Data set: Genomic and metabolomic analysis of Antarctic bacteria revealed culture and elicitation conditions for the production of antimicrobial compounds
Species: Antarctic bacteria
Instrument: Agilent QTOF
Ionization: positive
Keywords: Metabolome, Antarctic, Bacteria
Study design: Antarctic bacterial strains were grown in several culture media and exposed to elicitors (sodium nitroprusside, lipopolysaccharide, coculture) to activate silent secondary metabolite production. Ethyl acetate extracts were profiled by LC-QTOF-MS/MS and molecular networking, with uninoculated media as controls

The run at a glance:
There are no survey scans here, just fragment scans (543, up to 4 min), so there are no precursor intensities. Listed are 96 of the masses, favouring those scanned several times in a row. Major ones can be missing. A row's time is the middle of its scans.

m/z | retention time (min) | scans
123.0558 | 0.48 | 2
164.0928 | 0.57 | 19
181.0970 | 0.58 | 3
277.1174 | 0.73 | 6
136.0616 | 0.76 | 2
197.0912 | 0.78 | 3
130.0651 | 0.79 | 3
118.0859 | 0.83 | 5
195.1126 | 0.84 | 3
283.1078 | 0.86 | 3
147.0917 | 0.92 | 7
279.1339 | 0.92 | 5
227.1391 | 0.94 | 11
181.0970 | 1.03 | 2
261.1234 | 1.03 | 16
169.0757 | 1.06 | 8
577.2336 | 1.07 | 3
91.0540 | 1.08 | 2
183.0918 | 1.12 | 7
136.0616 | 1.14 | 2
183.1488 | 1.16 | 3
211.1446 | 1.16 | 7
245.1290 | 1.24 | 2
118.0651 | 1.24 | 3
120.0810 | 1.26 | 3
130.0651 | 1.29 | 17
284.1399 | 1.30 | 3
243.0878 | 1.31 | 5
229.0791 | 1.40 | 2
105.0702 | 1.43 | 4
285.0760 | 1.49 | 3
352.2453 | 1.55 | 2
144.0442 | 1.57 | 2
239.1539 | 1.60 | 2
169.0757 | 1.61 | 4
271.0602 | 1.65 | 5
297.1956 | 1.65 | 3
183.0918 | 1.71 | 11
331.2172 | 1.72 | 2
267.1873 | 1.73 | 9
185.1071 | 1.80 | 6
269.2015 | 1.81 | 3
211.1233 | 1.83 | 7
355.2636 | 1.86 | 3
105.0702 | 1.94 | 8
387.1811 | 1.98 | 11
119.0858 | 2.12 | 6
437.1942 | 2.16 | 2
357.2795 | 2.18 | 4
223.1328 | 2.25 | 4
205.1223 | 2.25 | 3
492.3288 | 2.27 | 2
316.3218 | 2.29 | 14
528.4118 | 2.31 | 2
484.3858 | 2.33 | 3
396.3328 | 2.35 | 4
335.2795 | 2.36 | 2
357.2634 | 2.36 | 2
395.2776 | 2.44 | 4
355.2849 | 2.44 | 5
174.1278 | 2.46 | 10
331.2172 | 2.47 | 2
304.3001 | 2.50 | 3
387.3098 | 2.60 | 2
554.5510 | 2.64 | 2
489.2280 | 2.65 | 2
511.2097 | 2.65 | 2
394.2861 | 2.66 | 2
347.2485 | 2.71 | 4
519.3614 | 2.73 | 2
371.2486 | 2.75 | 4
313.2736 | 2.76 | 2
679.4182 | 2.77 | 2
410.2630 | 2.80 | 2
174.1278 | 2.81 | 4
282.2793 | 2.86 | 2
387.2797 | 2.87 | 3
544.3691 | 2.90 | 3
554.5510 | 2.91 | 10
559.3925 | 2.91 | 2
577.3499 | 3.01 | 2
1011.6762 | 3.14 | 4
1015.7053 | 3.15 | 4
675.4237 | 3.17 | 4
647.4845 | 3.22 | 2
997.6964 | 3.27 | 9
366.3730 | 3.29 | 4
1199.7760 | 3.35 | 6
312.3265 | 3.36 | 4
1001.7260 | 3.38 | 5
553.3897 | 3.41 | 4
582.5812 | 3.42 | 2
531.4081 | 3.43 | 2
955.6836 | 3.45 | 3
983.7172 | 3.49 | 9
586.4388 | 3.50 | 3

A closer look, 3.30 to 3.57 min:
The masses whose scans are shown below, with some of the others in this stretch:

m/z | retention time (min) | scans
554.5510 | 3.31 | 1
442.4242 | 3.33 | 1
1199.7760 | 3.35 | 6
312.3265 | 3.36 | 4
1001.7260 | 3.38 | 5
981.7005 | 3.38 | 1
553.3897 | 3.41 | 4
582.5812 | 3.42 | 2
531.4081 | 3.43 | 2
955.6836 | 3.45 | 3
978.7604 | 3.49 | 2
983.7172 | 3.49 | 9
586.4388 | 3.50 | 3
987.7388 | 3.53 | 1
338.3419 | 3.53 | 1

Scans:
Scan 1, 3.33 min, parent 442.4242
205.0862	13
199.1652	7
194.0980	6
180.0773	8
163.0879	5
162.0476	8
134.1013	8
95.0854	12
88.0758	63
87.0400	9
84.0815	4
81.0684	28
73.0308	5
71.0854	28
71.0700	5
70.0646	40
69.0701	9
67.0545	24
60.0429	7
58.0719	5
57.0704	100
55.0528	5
Candidate ion formulas, none certain: C27H56NO3+ 0.81. If right, neutral C27H55NO3, [M+H]+. If C27H56NO3+: peaks explained: 95.0854 C7H11+, 88.0758 C4H10NO+, 84.0815 C5H10N+, 81.0684 C6H9+, 71.0854 C5H11+, 70.0646 C4H8N+, 69.0701 C5H9+, 67.0545 C5H7+, 60.0429 C2H6NO+, 57.0704 C4H9+, 55.0528 C4H7+.

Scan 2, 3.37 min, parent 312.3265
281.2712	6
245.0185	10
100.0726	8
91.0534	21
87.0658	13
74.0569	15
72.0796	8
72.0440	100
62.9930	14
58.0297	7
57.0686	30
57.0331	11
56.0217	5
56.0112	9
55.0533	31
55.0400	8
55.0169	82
Likely formula C20H41NO ([M+H]+, ion C20H42NO+). Class: Fatty Acyls.
Peaks:
m/z 55.0169 C3H3O+
m/z 55.0533 C4H7+
m/z 57.0331 C3H5O+
m/z 57.0686 C4H9+
m/z 58.0297 C2H4NO+
m/z 72.0440 C3H6NO+
m/z 72.0796 C4H10N+

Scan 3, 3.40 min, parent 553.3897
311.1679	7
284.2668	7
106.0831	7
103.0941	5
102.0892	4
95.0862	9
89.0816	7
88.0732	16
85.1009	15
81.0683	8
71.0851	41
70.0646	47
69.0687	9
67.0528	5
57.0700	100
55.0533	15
Low-mass fragments fit 95.0862 C7H11+, 85.1009 C6H13+, 71.0851 C5H11+, 70.0646 C4H8N+, 69.0687 C5H9+, 57.0700 C4H9+, 55.0533 C4H7+. Commonly read as 70.0646 (proline immonium), though other structures fit.

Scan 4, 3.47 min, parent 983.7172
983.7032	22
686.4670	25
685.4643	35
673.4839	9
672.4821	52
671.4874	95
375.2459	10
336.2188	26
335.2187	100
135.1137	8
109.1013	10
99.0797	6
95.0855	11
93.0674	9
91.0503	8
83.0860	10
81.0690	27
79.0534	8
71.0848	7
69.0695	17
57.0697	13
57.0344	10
Likely formula C57H100O11 ([M+Na]+, ion C57H100NaO11+). Class: Glycerolipids.
Peaks:
m/z 57.0344 C3H5O+
m/z 57.0697 C4H9+
m/z 69.0695 C5H9+
m/z 71.0848 C5H11+
m/z 79.0534 C6H7+
m/z 81.0690 C6H9+
m/z 83.0860 C6H11+
m/z 95.0855 C7H11+
m/z 99.0797 C6H11O+
m/z 109.1013 C8H13+
m/z 375.2459 C21H36NaO4+
m/z 983.7032 C57H100NaO11+ (precursor)

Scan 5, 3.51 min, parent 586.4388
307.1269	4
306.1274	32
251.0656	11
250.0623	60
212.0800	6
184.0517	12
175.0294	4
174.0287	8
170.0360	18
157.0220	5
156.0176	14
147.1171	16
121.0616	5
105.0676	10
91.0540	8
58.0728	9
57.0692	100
Tentative composition C36H61NO3P+. Class: Benzene and substituted derivatives.
Peaks:
m/z 57.0692 C4H9+
m/z 91.0540 C7H7+
m/z 147.1171 C11H15+

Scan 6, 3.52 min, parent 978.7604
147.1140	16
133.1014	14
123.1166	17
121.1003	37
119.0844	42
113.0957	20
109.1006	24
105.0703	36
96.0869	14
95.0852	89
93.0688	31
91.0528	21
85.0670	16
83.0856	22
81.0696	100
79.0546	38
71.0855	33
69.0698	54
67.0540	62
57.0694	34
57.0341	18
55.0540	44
Comes out with scan 4, and together they fit one molecule, C57H100O11, as [M+Na]+ there and [M+NH4]+ here. So this ion is probably C57H104NO11+.
Peaks:
m/z 55.0540 C4H7+
m/z 57.0341 C3H5O+
m/z 57.0694 C4H9+
m/z 67.0540 C5H7+
m/z 69.0698 C5H9+
m/z 71.0855 C5H11+
m/z 79.0546 C6H7+
m/z 81.0696 C6H9+
m/z 83.0856 C6H11+
m/z 91.0528 C7H7+
m/z 93.0688 C7H9+
m/z 95.0852 C7H11+
m/z 105.0703 C8H9+
m/z 109.1006 C8H13+
m/z 113.0957 C7H13O+
m/z 119.0844 C9H11+
m/z 121.1003 C9H13+
m/z 123.1166 C9H15+
m/z 133.1014 C10H13+

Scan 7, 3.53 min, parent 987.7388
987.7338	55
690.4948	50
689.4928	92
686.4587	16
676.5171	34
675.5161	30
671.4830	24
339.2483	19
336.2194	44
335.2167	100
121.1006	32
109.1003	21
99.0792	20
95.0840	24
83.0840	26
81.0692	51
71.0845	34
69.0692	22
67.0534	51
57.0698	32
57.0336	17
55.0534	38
Tentative composition C57H104NaO11+.
Peaks:
m/z 55.0534 C4H7+
m/z 57.0336 C3H5O+
m/z 57.0698 C4H9+
m/z 67.0534 C5H7+
m/z 69.0692 C5H9+
m/z 71.0845 C5H11+
m/z 81.0692 C6H9+
m/z 83.0840 C6H11+
m/z 99.0792 C6H11O+
m/z 109.1003 C8H13+
m/z 121.1006 C9H13+
m/z 335.2167 C18H32NaO4+
m/z 339.2483 C18H36NaO4+
m/z 671.4830 C39H68NaO7+
m/z 987.7338 C57H104NaO11+ (precursor)

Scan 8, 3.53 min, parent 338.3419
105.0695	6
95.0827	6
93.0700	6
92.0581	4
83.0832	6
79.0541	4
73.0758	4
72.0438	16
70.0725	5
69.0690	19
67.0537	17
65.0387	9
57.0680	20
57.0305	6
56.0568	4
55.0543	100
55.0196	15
Tentatively the lipid FA 22:1 amide (C22H43NO, [M+H]+).
Peaks:
m/z 55.0543 C4H7+
m/z 65.0387 C5H5+
m/z 67.0537 C5H7+
m/z 69.0690 C5H9+
m/z 72.0438 C3H6NO+
m/z 79.0541 C6H7+
m/z 93.0700 C7H9+
m/z 105.0695 C8H9+

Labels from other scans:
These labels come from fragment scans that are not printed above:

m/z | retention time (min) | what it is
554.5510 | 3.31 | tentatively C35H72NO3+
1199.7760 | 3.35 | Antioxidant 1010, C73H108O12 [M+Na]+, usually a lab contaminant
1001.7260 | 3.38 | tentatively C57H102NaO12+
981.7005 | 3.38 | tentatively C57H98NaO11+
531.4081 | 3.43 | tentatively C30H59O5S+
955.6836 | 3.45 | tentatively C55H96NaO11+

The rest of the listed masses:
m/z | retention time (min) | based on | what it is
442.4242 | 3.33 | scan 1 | not assigned
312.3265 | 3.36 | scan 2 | probably C20H41NO [M+H]+
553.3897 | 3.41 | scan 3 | not assigned
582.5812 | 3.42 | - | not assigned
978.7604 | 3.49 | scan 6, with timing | probably [M+NH4]+ of the molecule that gives 983.7172 (C57H100O11)
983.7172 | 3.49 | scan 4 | probably C57H100O11 [M+Na]+
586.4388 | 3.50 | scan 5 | tentatively C36H61NO3P+
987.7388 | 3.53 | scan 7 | tentatively C57H104NaO11+
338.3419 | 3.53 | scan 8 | tentatively FA 22:1 amide, C22H43NO [M+H]+, usually a lab contaminant

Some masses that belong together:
- At 3.49 min, 2 masses probably come from one molecule, C57H100O11: 983.7172 [M+Na]+ and 978.7604 [M+NH4]+.